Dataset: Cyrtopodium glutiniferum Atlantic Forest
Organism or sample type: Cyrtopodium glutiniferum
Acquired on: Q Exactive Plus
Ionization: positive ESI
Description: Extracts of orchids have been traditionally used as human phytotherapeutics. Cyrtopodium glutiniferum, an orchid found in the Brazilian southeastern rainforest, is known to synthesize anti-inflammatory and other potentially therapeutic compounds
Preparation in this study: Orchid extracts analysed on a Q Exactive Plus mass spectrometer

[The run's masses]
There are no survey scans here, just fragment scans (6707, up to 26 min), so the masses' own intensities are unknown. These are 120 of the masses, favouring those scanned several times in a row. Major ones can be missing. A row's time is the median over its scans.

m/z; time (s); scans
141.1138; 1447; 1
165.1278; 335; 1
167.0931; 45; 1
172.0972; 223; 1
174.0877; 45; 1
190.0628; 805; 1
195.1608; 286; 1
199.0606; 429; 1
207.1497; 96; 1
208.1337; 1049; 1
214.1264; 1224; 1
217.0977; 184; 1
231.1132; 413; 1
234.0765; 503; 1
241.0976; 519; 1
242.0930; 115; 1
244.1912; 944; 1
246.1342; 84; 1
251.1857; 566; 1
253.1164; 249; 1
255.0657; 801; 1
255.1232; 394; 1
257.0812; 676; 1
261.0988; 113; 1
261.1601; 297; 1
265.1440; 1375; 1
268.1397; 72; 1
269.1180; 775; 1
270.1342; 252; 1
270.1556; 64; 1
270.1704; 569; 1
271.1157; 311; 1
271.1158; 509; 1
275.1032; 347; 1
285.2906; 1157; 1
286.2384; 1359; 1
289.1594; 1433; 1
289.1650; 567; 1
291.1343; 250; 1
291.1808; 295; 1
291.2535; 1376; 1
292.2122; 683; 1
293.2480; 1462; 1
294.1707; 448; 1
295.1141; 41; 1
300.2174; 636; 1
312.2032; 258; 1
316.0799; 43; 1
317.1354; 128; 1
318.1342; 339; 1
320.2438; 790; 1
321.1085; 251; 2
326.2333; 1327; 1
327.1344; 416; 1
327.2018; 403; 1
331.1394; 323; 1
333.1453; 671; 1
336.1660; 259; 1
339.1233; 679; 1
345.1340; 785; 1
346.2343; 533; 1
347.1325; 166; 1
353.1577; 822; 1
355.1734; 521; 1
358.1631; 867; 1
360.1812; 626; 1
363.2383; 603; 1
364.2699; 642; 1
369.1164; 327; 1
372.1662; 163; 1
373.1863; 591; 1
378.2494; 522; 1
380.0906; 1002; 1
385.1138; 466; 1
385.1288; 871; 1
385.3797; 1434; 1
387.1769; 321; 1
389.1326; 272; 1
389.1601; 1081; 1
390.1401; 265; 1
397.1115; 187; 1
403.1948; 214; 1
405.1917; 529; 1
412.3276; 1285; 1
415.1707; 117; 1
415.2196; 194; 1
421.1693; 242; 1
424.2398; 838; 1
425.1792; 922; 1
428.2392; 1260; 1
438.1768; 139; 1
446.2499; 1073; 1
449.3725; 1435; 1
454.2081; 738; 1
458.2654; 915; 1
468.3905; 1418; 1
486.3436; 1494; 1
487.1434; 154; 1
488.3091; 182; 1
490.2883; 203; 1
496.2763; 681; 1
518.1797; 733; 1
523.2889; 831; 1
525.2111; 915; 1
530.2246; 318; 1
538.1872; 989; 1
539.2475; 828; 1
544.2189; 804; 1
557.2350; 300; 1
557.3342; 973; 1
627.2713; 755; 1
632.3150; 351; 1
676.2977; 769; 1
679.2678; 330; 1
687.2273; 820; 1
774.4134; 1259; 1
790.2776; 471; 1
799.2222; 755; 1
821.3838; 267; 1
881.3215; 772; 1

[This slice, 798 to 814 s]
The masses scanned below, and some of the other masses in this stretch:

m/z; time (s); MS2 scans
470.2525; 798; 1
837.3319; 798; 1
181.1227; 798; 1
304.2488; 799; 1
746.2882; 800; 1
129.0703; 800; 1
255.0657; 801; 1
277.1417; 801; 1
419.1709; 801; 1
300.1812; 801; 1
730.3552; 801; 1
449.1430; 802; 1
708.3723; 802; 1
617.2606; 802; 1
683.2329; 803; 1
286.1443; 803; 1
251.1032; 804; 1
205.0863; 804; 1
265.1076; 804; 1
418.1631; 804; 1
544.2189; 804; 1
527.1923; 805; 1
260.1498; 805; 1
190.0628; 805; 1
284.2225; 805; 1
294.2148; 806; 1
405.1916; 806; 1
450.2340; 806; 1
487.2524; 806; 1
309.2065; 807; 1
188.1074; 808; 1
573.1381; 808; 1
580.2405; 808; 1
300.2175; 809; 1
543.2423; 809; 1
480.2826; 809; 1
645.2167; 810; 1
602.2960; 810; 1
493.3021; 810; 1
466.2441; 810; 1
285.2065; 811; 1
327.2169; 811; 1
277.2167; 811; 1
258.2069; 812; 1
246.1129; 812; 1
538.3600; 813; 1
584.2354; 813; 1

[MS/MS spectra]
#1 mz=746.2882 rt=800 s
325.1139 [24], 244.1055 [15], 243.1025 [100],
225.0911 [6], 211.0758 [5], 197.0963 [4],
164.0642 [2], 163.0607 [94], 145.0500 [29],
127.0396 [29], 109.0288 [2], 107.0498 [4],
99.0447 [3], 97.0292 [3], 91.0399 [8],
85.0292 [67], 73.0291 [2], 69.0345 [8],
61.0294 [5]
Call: Ion C33H48NO18+, likely [M+NH4]+ of C33H44O18; structure open. Class: Stilbenes.
Annotated peaks:
61.0294 = C2H5O2+
69.0345 = C4H5O+
85.0292 = C4H5O2+
91.0399 = C3H7O3+
107.0498 = C7H7O+
127.0396 = C6H7O3+
145.0500 = C6H9O4+
163.0607 = C6H11O5+
197.0963 = C14H13O+
211.0758 = C14H11O2+
243.1025 = C15H15O3+
325.1139 = C12H21O10+

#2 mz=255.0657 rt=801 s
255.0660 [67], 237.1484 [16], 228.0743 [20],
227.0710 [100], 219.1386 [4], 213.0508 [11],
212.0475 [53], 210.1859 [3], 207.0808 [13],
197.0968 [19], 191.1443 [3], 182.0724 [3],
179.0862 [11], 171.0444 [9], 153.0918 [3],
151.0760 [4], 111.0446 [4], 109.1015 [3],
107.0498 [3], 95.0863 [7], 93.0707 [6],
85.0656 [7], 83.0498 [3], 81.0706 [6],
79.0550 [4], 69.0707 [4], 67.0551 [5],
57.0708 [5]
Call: Composition C15H11O4+; not identified further.
Annotated peaks:
171.0444 = C11H7O2+ loss of C4H4O2
212.0475 = C13H8O3+•
227.0710 = C14H11O3+ loss of CO
255.0660 = C15H11O4+ (precursor)

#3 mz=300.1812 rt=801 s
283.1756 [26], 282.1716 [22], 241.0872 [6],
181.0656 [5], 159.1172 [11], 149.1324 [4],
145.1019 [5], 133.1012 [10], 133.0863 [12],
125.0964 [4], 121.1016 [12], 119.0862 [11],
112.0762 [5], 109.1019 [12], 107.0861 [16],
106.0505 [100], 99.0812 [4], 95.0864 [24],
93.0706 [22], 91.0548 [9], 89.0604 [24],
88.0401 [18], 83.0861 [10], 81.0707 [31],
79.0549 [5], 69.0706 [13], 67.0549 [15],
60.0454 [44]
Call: Composition C15H26NO5+; not identified further.
Annotated peaks:
60.0454 = C2H6NO+
67.0549 = C5H7+
69.0706 = C5H9+
79.0549 = C6H7+
81.0707 = C6H9+
83.0861 = C6H11+
88.0401 = C3H6NO2+
89.0604 = C4H9O2+
91.0548 = C7H7+
93.0706 = C7H9+
95.0864 = C7H11+
99.0812 = C6H11O+
106.0505 = C3H8NO3+
107.0861 = C8H11+
109.1019 = C8H13+
112.0762 = C6H10NO+
119.0862 = C9H11+
121.1016 = C9H13+
125.0964 = C8H13O+
133.0863 = C6H13O3+
133.1012 = C10H13+
145.1019 = C11H13+
149.1324 = C11H17+
159.1172 = C12H15+
282.1716 = C15H24NO4+ loss of H2O

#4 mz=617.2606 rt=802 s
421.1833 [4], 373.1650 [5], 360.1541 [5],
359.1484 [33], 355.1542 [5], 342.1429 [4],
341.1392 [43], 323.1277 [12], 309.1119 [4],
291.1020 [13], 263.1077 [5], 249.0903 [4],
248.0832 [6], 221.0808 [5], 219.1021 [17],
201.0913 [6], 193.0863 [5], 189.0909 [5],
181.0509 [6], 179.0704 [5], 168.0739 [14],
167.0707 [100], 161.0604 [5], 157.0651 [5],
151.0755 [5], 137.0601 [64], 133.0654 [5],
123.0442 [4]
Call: Ion C32H41O12+, likely [M+H]+ of C32H40O12; structure open.
Annotated peaks:
133.0654 = C9H9O+
137.0601 = C8H9O2+
151.0755 = C9H11O2+
157.0651 = C11H9O+
161.0604 = C10H9O2+
167.0707 = C9H11O3+
179.0704 = C10H11O3+
181.0509 = C9H9O4+
193.0863 = C11H13O3+
201.0913 = C13H13O2+
219.1021 = C13H15O3+
263.1077 = C18H15O2+
421.1833 = C29H25O3+

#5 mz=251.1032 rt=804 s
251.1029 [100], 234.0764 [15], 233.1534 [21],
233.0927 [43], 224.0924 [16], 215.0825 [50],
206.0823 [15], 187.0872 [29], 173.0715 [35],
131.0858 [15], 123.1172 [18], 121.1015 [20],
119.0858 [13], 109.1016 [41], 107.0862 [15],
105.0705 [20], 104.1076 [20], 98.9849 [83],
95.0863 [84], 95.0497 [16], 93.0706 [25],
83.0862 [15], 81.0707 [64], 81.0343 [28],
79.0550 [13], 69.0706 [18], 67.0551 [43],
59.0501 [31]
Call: Composition C12H15N2O4+; not identified further. This ion alone may not settle the call.
Annotated peaks:
59.0501 = C3H7O+
67.0551 = C5H7+
69.0706 = C5H9+
79.0550 = C6H7+
81.0343 = C5H5O+
81.0707 = C6H9+
83.0862 = C6H11+
93.0706 = C7H9+
95.0497 = C6H7O+
95.0863 = C7H11+
105.0705 = C8H9+
107.0862 = C8H11+
109.1016 = C8H13+
119.0858 = C9H11+
121.1015 = C9H13+
123.1172 = C9H15+
131.0858 = C10H11+
173.0715 = C10H9N2O+ loss of C2H6O3
187.0872 = C11H11N2O+ loss of CH2O2 + H2O
206.0823 = C11H12NO3+ loss of CH3NO
215.0825 = C12H11N2O2+ loss of 2 H2O
224.0924 = C11H14NO4+ loss of HCN
233.0927 = C12H13N2O3+ loss of H2O
251.1029 = C12H15N2O4+ (precursor)

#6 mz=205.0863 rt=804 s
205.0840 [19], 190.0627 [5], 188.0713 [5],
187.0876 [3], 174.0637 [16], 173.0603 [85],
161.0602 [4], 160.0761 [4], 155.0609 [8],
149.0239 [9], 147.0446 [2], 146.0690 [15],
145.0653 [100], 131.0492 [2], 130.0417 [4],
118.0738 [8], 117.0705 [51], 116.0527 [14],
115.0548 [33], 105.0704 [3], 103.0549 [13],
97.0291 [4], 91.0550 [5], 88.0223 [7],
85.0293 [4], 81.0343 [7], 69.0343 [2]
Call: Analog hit: Sinapyl alcohol | COc1cc(C=CCO)cc(OC)c1O | [M+H-H2O]+ | delta +12.0000 | +C. That gives C12H13O3+. The formula is firmer than the structure.
Annotated peaks:
91.0550 = C7H7+
103.0549 = C8H7+
105.0704 = C8H9+
115.0548 = C9H7+ loss of C3H6O3
117.0705 = C9H9+ loss of C3H4O3
131.0492 = C9H7O+ loss of C3H6O2
145.0653 = C10H9O+ loss of C2H4O2
147.0446 = C9H7O2+ loss of C3H6O
161.0602 = C10H9O2+ loss of C2H4O
173.0603 = C11H9O2+ loss of CH4O

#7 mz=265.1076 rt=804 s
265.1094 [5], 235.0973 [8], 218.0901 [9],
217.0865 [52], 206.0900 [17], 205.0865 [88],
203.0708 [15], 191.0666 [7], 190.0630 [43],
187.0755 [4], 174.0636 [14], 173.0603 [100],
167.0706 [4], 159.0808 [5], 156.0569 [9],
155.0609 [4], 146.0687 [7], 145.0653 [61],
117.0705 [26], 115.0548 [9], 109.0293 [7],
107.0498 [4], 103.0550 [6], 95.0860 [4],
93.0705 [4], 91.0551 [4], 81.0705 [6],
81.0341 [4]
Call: Composition C14H17O5+; not identified further.
Annotated peaks:
81.0705 = C6H9+
91.0551 = C7H7+
93.0705 = C7H9+
103.0550 = C8H7+
107.0498 = C7H7O+
109.0293 = C6H5O2+
115.0548 = C9H7+
117.0705 = C9H9+
145.0653 = C10H9O+
159.0808 = C11H11O+
173.0603 = C11H9O2+ loss of C3H8O3
190.0630 = C11H10O3+•
203.0708 = C12H11O3+ loss of C2H6O2
205.0865 = C12H13O3+ loss of C2H4O2
217.0865 = C13H13O3+ loss of CH4O2
235.0973 = C13H15O4+ loss of CH2O
265.1094 = C14H17O5+ (precursor)

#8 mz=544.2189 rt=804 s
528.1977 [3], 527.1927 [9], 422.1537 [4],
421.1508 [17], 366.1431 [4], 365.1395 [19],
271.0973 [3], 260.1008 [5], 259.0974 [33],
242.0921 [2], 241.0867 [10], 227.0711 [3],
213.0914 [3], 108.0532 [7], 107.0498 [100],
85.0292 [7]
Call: Ion C28H34NO10+, likely [M+NH4]+ of C28H30O10; structure open.
Annotated peaks:
85.0292 = C4H5O2+
107.0498 = C7H7O+
241.0867 = C15H13O3+
259.0974 = C15H15O4+
365.1395 = C22H21O5+
421.1508 = C21H25O9+
527.1927 = C28H31O10+ loss of NH3

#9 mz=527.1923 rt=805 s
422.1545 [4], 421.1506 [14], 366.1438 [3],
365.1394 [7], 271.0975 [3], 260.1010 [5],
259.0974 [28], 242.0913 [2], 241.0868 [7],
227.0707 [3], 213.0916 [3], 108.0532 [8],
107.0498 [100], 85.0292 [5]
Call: Appears at about the same time as scan 8, and together they fit one molecule, C28H30O10, as [M+NH4]+ there and [M+H]+ here. So this ion is probably C28H31O10+.
Annotated peaks:
85.0292 = C4H5O2+
107.0498 = C7H7O+
213.0916 = C14H13O2+
241.0868 = C15H13O3+
259.0974 = C15H15O4+
271.0975 = C16H15O4+
365.1394 = C22H21O5+

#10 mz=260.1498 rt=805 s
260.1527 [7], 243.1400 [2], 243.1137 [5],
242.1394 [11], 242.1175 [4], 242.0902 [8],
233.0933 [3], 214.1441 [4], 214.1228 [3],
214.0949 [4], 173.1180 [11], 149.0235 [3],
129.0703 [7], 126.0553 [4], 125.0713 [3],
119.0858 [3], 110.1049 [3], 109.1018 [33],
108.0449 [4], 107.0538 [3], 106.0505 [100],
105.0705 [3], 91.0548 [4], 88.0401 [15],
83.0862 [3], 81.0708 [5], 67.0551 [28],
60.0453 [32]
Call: Ion C12H22NO5+, likely [M+H]+ of C12H21NO5; structure open.
Annotated peaks:
60.0453 = C2H6NO+
67.0551 = C5H7+
81.0708 = C6H9+
88.0401 = C3H6NO2+
106.0505 = C3H8NO3+
108.0449 = C6H6NO+
109.1018 = C8H13+
126.0553 = C6H8NO2+
129.0703 = C10H9+
173.1180 = C9H17O3+ loss of C3H5NO2
214.1441 = C11H20NO3+ loss of CH2O2
242.1394 = C12H20NO4+ loss of H2O
260.1527 = C12H22NO5+ (precursor)

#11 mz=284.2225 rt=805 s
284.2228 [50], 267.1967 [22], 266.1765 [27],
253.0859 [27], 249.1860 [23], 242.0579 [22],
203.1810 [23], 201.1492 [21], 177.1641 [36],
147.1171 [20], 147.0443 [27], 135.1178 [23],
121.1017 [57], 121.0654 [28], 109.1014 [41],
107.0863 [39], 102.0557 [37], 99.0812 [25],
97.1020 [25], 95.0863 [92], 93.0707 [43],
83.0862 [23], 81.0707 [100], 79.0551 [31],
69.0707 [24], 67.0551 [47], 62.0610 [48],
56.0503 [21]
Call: Composition C16H30NO3+; not identified further.
Annotated peaks:
56.0503 = C3H6N+
62.0610 = C2H8NO+
67.0551 = C5H7+
69.0707 = C5H9+
79.0551 = C6H7+
81.0707 = C6H9+
83.0862 = C6H11+
93.0707 = C7H9+
95.0863 = C7H11+
97.1020 = C7H13+
99.0812 = C6H11O+
102.0557 = C4H8NO2+
107.0863 = C8H11+
109.1014 = C8H13+
121.0654 = C8H9O+
121.1017 = C9H13+
135.1178 = C10H15+
147.1171 = C11H15+
177.1641 = C13H21+
201.1492 = C11H21O3+ loss of C5H9N
203.1810 = C15H23+
249.1860 = C16H25O2+ loss of H2O + NH3
267.1967 = C16H27O3+ loss of NH3
284.2228 = C16H30NO3+ (precursor)

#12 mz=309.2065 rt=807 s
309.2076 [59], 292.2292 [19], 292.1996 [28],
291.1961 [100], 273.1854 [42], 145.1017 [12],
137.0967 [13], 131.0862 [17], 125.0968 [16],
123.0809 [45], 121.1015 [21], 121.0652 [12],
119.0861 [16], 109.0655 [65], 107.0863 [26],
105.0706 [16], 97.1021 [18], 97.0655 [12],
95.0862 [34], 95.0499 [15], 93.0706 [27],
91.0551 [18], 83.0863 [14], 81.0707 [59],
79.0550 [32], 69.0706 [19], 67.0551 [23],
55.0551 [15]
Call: Composition C18H29O4+; not identified further.
Annotated peaks:
55.0551 = C4H7+
67.0551 = C5H7+
69.0706 = C5H9+
79.0550 = C6H7+
81.0707 = C6H9+
83.0863 = C6H11+
91.0551 = C7H7+
93.0706 = C7H9+
95.0499 = C6H7O+
95.0862 = C7H11+
97.0655 = C6H9O+
97.1021 = C7H13+
105.0706 = C8H9+
107.0863 = C8H11+
109.0655 = C7H9O+
119.0861 = C9H11+
121.0652 = C8H9O+
121.1015 = C9H13+
123.0809 = C8H11O+
125.0968 = C8H13O+
131.0862 = C10H11+
137.0967 = C9H13O+
145.1017 = C11H13+
309.2076 = C18H29O4+ (precursor)

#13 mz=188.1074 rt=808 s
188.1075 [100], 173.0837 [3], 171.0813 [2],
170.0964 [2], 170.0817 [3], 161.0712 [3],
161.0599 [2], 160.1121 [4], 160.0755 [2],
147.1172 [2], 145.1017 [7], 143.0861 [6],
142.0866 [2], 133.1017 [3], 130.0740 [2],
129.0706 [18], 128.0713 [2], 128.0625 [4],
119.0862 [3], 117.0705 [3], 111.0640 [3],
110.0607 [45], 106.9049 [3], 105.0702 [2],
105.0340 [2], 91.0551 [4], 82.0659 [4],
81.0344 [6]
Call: Composition C12H14NO+; not identified further.
Annotated peaks:
81.0344 = C5H5O+
82.0659 = C5H8N+
91.0551 = C7H7+ loss of C5H7NO
105.0702 = C8H9+ loss of C4H5NO
110.0607 = C6H8NO+ loss of C6H6
117.0705 = C9H9+ loss of C3H5NO
119.0862 = C9H11+ loss of C3H3NO
129.0706 = C10H9+ loss of C2H5NO
133.1017 = C10H13+ loss of C2HNO
143.0861 = C11H11+ loss of CH3NO
145.1017 = C11H13+ loss of HNCO
160.1121 = C11H14N+ loss of CO
170.0964 = C12H12N+ loss of H2O
171.0813 = C12H11O+ loss of NH3
188.1075 = C12H14NO+ (precursor)

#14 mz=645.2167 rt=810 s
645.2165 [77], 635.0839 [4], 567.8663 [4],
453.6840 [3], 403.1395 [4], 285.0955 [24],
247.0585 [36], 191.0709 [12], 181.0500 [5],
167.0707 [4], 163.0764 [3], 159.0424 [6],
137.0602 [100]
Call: Ion C30H38NaO14+, likely [M+Na]+ of C30H38O14; structure open.
Annotated peaks:
137.0602 = C8H9O2+
159.0424 = C8H8NaO2+
181.0500 = C9H9O4+
191.0709 = C11H11O3+
247.0585 = C11H12NaO5+
285.0955 = C11H18NaO7+
403.1395 = C19H24NaO8+
645.2165 = C30H38NaO14+ (precursor)

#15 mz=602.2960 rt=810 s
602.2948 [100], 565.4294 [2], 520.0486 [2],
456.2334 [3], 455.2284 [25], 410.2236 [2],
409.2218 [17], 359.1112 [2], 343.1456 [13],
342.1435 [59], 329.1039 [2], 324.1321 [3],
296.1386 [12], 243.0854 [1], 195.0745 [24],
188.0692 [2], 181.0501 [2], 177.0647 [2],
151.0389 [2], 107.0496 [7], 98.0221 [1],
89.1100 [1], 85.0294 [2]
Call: Ion C31H41N5NaO6+, likely [M+Na]+ of C31H41N5O6; structure open. Class: Polypeptides.
Annotated peaks:
107.0496 = C7H7O+
296.1386 = C15H19N3NaO2+
324.1321 = C13H18N5O5+
409.2218 = C18H32N3NaO6+•
455.2284 = C22H32N4NaO5+
602.2948 = C31H41N5NaO6+ (precursor)

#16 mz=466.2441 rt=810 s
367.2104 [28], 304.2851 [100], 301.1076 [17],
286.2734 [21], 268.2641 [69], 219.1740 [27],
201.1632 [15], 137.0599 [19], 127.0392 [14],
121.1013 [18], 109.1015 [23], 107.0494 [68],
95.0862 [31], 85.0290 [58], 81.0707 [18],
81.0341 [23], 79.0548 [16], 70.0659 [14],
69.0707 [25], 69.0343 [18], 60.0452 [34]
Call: Best ion formula, uncertain: C24H36NO8+. This scan alone may not settle the call.
Annotated peaks:
69.0343 = C4H5O+
69.0707 = C5H9+
79.0548 = C6H7+
81.0341 = C5H5O+
81.0707 = C6H9+
85.0290 = C4H5O2+
95.0862 = C7H11+
107.0494 = C7H7O+
109.1015 = C8H13+
121.1013 = C9H13+
127.0392 = C6H7O3+
137.0599 = C8H9O2+

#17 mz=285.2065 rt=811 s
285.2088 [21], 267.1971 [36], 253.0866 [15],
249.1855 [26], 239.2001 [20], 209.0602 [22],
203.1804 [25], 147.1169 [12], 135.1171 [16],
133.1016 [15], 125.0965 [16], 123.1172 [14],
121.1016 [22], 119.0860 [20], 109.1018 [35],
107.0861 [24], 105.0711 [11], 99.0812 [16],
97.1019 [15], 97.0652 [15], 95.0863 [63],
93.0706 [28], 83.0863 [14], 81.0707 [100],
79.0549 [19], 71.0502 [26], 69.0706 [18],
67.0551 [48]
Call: Composition C16H29O4+; not identified further.
Annotated peaks:
67.0551 = C5H7+
69.0706 = C5H9+
71.0502 = C4H7O+
79.0549 = C6H7+
81.0707 = C6H9+
83.0863 = C6H11+
93.0706 = C7H9+
95.0863 = C7H11+
97.0652 = C6H9O+
97.1019 = C7H13+
99.0812 = C6H11O+
105.0711 = C8H9+
107.0861 = C8H11+
109.1018 = C8H13+
119.0860 = C9H11+
121.1016 = C9H13+
123.1172 = C9H15+
125.0965 = C8H13O+
133.1016 = C10H13+
135.1171 = C10H15+
147.1169 = C11H15+
203.1804 = C15H23+
249.1855 = C16H25O2+ loss of 2 H2O
267.1971 = C16H27O3+ loss of H2O
285.2088 = C16H29O4+ (precursor)

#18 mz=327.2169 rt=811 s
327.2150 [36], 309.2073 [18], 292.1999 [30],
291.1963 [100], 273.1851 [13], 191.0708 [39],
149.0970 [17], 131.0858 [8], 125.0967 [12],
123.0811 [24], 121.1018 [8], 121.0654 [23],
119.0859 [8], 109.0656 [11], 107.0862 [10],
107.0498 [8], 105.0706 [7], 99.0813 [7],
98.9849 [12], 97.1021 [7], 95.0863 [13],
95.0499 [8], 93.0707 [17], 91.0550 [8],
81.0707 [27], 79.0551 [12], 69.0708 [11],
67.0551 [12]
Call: Composition C18H31O5+; not identified further.
Annotated peaks:
67.0551 = C5H7+
69.0708 = C5H9+
79.0551 = C6H7+
81.0707 = C6H9+
91.0550 = C7H7+
93.0707 = C7H9+
95.0499 = C6H7O+
95.0863 = C7H11+
97.1021 = C7H13+
99.0813 = C6H11O+
105.0706 = C8H9+
107.0498 = C7H7O+
107.0862 = C8H11+
109.0656 = C7H9O+
119.0859 = C9H11+
121.0654 = C8H9O+
121.1018 = C9H13+
123.0811 = C8H11O+
125.0967 = C8H13O+
131.0858 = C10H11+
149.0970 = C10H13O+
291.1963 = C18H27O3+ loss of 2 H2O
309.2073 = C18H29O4+ loss of H2O
327.2150 = C18H31O5+ (precursor)

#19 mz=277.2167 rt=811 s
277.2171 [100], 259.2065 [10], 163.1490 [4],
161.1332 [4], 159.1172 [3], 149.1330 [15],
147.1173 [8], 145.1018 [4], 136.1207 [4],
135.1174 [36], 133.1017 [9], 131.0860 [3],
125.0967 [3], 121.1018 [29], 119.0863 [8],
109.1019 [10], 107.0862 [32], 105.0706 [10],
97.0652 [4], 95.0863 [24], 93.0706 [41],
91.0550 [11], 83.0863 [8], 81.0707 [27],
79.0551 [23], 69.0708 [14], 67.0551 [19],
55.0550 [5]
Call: Composition C18H29O2+; not identified further.
Annotated peaks:
55.0550 = C4H7+
67.0551 = C5H7+
69.0708 = C5H9+
79.0551 = C6H7+
81.0707 = C6H9+
83.0863 = C6H11+
91.0550 = C7H7+
93.0706 = C7H9+
95.0863 = C7H11+
97.0652 = C6H9O+
105.0706 = C8H9+
107.0862 = C8H11+
109.1019 = C8H13+
119.0863 = C9H11+
121.1018 = C9H13+
125.0967 = C8H13O+
131.0860 = C10H11+
133.1017 = C10H13+
135.1174 = C10H15+
145.1018 = C11H13+
147.1173 = C11H15+
149.1330 = C11H17+
159.1172 = C12H15+
161.1332 = C12H17+
163.1490 = C12H19+
259.2065 = C18H27O+ loss of H2O
277.2171 = C18H29O2+ (precursor)

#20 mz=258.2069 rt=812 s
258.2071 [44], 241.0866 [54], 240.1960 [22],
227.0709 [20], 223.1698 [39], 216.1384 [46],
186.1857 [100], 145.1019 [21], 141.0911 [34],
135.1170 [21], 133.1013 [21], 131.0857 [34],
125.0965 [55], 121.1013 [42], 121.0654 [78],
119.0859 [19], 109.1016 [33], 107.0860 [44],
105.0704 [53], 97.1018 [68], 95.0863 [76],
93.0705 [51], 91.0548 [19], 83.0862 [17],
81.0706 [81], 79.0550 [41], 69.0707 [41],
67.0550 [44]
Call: Composition C14H28NO3+; not identified further.
Annotated peaks:
67.0550 = C5H7+
69.0707 = C5H9+
79.0550 = C6H7+
81.0706 = C6H9+
83.0862 = C6H11+
91.0548 = C7H7+
93.0705 = C7H9+
95.0863 = C7H11+
97.1018 = C7H13+
105.0704 = C8H9+
107.0860 = C8H11+
109.1016 = C8H13+
119.0859 = C9H11+
121.0654 = C8H9O+
121.1013 = C9H13+
125.0965 = C8H13O+
131.0857 = C10H11+
133.1013 = C10H13+
135.1170 = C10H15+
141.0911 = C8H13O2+
145.1019 = C11H13+
186.1857 = C11H24NO+ loss of C3H4O2
223.1698 = C14H23O2+ loss of H2O + NH3
258.2071 = C14H28NO3+ (precursor)

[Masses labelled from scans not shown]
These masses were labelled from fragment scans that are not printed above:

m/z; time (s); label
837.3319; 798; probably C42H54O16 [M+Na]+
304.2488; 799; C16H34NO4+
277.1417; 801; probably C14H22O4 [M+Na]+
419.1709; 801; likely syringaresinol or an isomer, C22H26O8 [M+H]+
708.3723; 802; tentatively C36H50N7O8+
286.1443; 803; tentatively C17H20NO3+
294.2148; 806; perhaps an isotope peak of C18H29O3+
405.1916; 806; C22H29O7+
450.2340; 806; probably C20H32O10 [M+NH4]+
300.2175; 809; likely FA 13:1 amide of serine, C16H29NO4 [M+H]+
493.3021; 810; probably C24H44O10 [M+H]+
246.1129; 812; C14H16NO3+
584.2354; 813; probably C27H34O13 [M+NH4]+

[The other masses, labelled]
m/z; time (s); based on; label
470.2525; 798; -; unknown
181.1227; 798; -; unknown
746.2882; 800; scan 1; probably C33H44O18 [M+NH4]+
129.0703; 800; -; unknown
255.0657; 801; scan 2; C15H11O4+
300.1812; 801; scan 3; C15H26NO5+
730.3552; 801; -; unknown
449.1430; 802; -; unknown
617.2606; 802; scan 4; probably C32H40O12 [M+H]+
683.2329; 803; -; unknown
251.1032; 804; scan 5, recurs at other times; probably C12H15N2O4+ (perhaps background, or a peak's tail)
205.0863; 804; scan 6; C12H13O3+
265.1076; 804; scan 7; C14H17O5+
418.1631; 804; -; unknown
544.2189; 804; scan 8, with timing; probably [M+NH4]+ of the molecule that gives 527.1923 (C28H30O10)
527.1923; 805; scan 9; probably C28H30O10 [M+H]+
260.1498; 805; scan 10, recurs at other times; probably C12H21NO5 [M+H]+ (perhaps background, or a peak's tail)
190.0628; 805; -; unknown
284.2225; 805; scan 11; C16H30NO3+
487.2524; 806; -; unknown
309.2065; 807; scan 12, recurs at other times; C18H29O4+ (perhaps background, or a peak's tail)
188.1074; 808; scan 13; C12H14NO+
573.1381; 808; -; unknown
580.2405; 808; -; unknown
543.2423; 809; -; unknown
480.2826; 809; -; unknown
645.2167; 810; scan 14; probably C30H38O14 [M+Na]+
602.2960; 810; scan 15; probably C31H41N5O6 [M+Na]+
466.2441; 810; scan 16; tentatively C24H36NO8+
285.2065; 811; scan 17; C16H29O4+
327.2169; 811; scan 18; C18H31O5+
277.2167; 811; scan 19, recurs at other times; C18H29O2+ (perhaps background, or a peak's tail)
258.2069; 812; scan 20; C14H28NO3+
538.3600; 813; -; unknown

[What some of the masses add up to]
- At 805 s, 2 masses probably come from one molecule, C28H30O10: 527.1923 [M+H]+ and 544.2189 [M+NH4]+.